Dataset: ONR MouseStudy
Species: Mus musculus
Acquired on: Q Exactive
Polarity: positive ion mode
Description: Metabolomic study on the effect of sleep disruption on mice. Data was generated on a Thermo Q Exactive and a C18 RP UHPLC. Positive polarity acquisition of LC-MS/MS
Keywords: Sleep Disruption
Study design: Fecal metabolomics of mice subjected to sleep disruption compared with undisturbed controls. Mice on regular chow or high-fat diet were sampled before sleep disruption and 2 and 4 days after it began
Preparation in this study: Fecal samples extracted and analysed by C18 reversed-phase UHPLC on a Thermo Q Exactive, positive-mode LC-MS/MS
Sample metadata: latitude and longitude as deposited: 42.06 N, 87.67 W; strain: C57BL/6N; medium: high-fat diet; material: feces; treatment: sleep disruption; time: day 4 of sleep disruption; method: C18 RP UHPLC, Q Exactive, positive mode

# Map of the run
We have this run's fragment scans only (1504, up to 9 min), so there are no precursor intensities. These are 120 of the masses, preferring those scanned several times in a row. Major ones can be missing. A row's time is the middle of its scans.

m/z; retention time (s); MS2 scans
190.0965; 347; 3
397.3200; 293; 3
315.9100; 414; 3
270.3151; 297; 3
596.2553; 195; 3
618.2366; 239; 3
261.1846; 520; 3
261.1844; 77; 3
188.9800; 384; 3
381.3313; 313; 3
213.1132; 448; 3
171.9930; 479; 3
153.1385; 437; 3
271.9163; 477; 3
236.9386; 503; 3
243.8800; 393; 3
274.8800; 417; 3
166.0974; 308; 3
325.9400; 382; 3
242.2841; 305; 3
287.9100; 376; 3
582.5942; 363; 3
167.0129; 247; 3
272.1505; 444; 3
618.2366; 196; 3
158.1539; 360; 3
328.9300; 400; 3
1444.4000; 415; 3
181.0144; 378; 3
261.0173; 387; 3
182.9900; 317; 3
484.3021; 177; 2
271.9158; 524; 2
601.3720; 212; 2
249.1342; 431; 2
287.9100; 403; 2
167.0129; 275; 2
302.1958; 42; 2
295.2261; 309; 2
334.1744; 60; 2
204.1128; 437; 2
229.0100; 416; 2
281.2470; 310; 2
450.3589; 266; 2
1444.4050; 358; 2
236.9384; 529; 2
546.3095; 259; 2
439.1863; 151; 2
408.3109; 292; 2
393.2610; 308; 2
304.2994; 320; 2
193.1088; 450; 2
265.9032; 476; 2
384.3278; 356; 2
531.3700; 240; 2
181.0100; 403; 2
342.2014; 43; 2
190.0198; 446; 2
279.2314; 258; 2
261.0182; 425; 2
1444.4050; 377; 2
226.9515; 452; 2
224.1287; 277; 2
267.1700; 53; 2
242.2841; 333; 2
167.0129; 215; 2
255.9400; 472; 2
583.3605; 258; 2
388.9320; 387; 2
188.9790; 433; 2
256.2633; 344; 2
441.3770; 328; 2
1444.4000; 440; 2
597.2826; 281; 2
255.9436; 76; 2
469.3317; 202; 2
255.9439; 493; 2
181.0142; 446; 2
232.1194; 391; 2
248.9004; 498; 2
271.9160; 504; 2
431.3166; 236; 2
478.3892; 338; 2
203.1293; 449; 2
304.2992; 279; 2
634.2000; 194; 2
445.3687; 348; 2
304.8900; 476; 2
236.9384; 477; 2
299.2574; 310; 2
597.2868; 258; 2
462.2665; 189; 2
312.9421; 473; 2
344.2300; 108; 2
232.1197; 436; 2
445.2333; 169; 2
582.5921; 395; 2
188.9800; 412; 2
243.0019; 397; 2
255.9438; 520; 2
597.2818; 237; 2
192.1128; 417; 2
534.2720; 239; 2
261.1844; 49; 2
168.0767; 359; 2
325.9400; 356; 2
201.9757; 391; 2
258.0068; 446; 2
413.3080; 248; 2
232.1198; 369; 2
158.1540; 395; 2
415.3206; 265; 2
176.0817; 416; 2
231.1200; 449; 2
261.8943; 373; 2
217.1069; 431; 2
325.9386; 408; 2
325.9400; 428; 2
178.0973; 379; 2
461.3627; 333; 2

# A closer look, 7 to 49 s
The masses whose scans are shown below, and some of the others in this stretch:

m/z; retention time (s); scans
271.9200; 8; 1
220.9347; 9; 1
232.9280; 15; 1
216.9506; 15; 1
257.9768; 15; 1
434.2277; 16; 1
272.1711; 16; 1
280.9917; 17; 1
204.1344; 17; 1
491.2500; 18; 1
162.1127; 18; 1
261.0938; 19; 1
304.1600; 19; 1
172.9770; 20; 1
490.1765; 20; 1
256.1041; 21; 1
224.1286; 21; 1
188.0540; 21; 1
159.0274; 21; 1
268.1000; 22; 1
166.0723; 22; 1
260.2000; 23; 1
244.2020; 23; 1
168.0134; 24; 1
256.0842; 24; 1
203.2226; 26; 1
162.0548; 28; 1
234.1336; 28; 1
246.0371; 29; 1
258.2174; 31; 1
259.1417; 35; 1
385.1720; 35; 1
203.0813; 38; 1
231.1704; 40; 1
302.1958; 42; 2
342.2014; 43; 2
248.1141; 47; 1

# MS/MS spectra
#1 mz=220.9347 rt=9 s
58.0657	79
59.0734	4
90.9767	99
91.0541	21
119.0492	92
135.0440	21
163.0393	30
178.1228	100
Not annotated.

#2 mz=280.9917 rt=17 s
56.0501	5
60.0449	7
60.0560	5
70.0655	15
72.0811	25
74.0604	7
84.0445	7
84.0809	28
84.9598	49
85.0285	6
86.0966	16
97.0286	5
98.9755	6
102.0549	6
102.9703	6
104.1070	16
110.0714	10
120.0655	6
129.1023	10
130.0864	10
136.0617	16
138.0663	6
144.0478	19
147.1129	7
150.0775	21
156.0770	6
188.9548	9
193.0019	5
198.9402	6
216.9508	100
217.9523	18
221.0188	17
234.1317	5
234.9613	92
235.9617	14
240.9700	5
Likely inorganic or metal-containing ion. (p = 0.80)

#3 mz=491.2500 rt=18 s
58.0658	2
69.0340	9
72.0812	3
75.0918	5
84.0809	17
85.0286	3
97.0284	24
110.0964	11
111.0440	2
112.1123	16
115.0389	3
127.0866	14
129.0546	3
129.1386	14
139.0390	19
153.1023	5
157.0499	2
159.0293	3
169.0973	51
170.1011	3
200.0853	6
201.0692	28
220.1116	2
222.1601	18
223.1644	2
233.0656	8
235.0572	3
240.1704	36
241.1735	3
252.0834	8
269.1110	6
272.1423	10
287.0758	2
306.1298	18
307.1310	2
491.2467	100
Small ions: 129.1386 C7H17N2+, 115.0389 C5H7O3+, 112.1123 C7H14N+, 110.0964 C7H12N+, 85.0286 C4H5O2+, 84.0809 C5H10N+, 75.0918 C3H11N2+, 72.0812 C4H10N+, 69.0340 C4H5O+. Often a marker: 84.0809 (lysine or pipecolate immonium); isomers are possible.

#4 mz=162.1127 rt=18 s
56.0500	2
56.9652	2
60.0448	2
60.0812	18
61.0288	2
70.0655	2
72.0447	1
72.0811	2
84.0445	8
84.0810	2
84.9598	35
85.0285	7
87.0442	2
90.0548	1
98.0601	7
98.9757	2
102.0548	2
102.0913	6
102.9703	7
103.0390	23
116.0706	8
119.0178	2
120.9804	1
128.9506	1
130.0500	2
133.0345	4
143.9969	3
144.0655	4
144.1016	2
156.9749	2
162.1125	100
Composition C7H16NO3+; not identified further. (p = 0.98).
Peak assignments:
m/z 56.0500 C3H6N+ loss of C4H10O3
m/z 60.0448 C2H6NO+ loss of C5H10O2
m/z 60.0812 C3H10N+ loss of C4H6O3
m/z 61.0288 C2H5O2+ loss of C5H11NO
m/z 70.0655 C4H8N+ loss of C3H8O3
m/z 72.0447 C3H6NO+ loss of C4H10O2
m/z 72.0811 C4H10N+ loss of C3H6O3
m/z 84.0445 C4H6NO+
m/z 84.0810 C5H10N+ loss of C2H6O3
m/z 85.0285 C4H5O2+
m/z 87.0442 C4H7O2+ loss of C3H9NO
m/z 90.0548 C3H8NO2+ loss of C4H8O
m/z 98.0601 C5H8NO+
m/z 102.0548 C4H8NO2+ loss of C3H8O
m/z 102.0913 C5H12NO+ loss of C2H4O2
m/z 103.0390 C4H7O3+ loss of C3H9N
m/z 116.0706 C5H10NO2+ loss of C2H6O
m/z 144.1016 C7H14NO2+ loss of H2O
m/z 162.1125 precursor

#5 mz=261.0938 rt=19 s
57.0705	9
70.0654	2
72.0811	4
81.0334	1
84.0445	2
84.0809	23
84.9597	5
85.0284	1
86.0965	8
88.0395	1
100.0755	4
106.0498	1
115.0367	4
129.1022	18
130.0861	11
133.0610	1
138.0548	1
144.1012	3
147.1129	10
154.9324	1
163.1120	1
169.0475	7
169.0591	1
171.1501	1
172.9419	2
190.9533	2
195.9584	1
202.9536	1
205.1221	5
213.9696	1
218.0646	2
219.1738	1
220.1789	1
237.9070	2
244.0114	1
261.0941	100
Precursor loses C6H10O4 to 115.0367. Small ions: 85.0284 C4H5O2+, 57.0705 C4H9+.

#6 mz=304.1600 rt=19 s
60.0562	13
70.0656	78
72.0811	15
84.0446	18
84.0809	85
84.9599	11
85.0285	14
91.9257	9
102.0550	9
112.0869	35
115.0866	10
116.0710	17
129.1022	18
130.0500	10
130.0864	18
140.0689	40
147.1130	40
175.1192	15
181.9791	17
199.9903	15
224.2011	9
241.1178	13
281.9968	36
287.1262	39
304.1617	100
Small ions: 116.0710 C5H10NO2+, 115.0866 C5H11N2O+, 102.0550 C4H8NO2+, 85.0285 C4H5O2+, 84.0809 C5H10N+, 84.0446 C4H6NO+, 72.0811 C4H10N+, 70.0656 C4H8N+. Often a marker: 84.0809 (lysine or pipecolate immonium), 84.0446 (glutamate or glutamine fragment), 70.0656 (proline immonium); isomers are possible.

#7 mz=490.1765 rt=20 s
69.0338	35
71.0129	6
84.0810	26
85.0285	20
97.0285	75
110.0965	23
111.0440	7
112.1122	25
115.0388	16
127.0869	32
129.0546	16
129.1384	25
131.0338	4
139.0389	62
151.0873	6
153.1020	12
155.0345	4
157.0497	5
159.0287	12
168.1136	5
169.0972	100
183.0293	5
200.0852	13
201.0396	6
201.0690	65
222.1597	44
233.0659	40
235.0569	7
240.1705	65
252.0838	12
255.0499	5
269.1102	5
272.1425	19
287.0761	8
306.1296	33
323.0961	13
Small ions: 129.1384 C7H17N2+, 115.0388 C5H7O3+, 112.1122 C7H14N+, 110.0965 C7H12N+, 85.0285 C4H5O2+, 84.0810 C5H10N+, 71.0129 C3H3O2+. Often a marker: 84.0810 (lysine or pipecolate immonium); isomers are possible.

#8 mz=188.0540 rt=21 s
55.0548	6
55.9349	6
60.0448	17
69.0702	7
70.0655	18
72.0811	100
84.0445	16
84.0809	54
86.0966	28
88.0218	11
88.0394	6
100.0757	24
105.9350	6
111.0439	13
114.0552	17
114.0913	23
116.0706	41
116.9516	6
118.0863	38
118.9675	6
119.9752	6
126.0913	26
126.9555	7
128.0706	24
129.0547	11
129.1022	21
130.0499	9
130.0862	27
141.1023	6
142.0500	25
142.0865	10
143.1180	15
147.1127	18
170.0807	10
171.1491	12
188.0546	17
Composition C6H7N5NaO+; not identified further. This ion alone may not settle the call. Some main peaks are unassigned, so the spectrum may be mixed.

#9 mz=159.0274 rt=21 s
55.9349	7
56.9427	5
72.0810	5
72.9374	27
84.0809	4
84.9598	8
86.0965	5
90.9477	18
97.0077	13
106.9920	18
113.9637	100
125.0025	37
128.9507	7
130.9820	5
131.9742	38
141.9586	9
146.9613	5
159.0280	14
Likely inorganic or metal-containing ion. (p = 0.80)

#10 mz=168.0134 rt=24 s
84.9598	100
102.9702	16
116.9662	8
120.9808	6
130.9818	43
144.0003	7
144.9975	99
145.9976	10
Likely inorganic or metal-containing ion. (p = 0.80)

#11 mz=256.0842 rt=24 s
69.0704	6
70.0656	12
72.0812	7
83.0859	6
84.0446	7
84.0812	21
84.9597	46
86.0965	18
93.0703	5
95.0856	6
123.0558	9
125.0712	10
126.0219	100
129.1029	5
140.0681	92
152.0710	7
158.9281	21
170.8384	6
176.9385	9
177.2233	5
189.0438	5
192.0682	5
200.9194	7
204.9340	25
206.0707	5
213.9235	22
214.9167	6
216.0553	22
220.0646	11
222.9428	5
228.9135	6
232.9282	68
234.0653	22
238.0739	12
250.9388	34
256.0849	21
Precursor loses H2O to 238.0739. Small ions: 95.0856 C7H11+, 93.0703 C7H9+, 86.0965 C5H12N+, 84.0812 C5H10N+, 84.0446 C4H6NO+, 83.0859 C6H11+, 72.0812 C4H10N+, 70.0656 C4H8N+, 69.0704 C5H9+. Often a marker: 86.0965 (leucine or isoleucine immonium), 84.0812 (lysine or pipecolate immonium); isomers are possible.

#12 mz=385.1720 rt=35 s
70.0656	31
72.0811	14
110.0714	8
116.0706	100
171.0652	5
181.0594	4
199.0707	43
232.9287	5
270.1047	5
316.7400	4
C16H25N4O7+; most likely C16H24N4O7 as [M+H]+. No structure assigned. (p = 0.76).
Peak assignments:
m/z 70.0656 C4H8N+
m/z 72.0811 C4H10N+
m/z 110.0714 C5H8N3+
m/z 116.0706 C5H10NO2+
m/z 171.0652 C8H11O4+
m/z 199.0707 C8H11N2O4+ loss of C8H14N2O3

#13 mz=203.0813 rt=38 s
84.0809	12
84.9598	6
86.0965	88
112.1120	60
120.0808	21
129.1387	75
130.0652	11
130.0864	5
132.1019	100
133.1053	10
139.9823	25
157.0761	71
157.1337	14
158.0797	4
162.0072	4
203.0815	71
Tentative composition C11H11N2O2+. This scan alone may not settle the call. Some main peaks are unassigned, so the spectrum may be mixed.

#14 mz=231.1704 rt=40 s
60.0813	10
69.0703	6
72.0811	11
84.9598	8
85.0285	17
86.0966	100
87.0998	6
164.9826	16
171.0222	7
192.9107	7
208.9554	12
Tentative composition C11H23N2O3+. (p = 0.69).
Peak assignments:
m/z 60.0813 C3H10N+ loss of C8H13NO3
m/z 69.0703 C5H9+ loss of C6H14N2O3
m/z 72.0811 C4H10N+ loss of C7H13NO3
m/z 85.0285 C4H5O2+ loss of C7H18N2O
m/z 86.0966 C5H12N+ loss of C6H11NO3
Chance of each structure for C11H22N2O3 [M+H]+:
9% Leucylvaline, CC(C)CC(N)C(=O)NC(C(=O)O)C(C)C
9% H-Ile-Val-OH, CCC(C)C(N)C(=O)NC(C(=O)O)C(C)C
82% none of these

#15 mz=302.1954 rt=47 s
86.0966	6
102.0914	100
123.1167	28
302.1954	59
Tentatively CC1(C)CC(OC(=O)CCC(=O)O)CC(C)(C)N1CCO (C15H27NO5, [M+H]+). (p = 0.64).
Peak assignments:
m/z 86.0966 C5H12N+
m/z 102.0914 C5H12NO+
m/z 123.1167 C9H15+ loss of C6H13NO5
m/z 302.1954 precursor
Chance of each structure for C15H27NO5 [M+H]+:
64% CC1(C)CC(OC(=O)CCC(=O)O)CC(C)(C)N1CCO
5% CC1(C)CC(O)CC(C)(C)N1CCOC(=O)CCC(=O)O
4% CCON1C(C)(C)CC(OC(=O)CCC(=O)O)CC1(C)C
3% CC(O)N1C(C)(C)CC(OC(=O)CCC(=O)O)CC1(C)C
24% none of these

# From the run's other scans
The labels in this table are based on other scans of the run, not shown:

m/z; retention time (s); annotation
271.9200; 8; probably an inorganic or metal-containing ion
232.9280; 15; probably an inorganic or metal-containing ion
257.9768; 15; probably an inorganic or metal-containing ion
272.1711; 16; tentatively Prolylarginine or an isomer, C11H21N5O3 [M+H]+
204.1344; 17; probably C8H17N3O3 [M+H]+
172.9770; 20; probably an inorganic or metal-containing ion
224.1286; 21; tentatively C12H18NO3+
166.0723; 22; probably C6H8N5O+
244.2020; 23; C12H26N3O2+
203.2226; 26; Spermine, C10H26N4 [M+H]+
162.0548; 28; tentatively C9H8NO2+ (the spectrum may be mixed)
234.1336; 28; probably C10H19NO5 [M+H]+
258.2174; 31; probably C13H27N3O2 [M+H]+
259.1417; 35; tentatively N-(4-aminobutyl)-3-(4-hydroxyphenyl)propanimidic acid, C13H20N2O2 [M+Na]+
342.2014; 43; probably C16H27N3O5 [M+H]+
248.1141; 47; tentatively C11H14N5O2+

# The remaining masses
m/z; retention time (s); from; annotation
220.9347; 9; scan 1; unknown
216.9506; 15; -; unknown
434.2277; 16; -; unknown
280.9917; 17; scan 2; probably an inorganic or metal-containing ion
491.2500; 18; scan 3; unknown
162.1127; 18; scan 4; C7H16NO3+
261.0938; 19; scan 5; unknown
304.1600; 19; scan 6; unknown
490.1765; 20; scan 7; unknown
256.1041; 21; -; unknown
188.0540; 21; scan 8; probably C6H7N5NaO+ (the spectrum may be mixed)
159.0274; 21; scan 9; probably an inorganic or metal-containing ion
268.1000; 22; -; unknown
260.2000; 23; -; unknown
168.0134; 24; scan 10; probably an inorganic or metal-containing ion
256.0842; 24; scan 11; unknown
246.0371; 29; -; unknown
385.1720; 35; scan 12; probably C16H24N4O7 [M+H]+
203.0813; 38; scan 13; tentatively C11H11N2O2+ (the spectrum may be mixed)
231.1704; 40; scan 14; tentatively C11H23N2O3+
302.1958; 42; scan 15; tentatively CC1(C)CC(OC(=O)CCC(=O)O)CC(C)(C)N1CCO, C15H27NO5 [M+H]+, usually a lab contaminant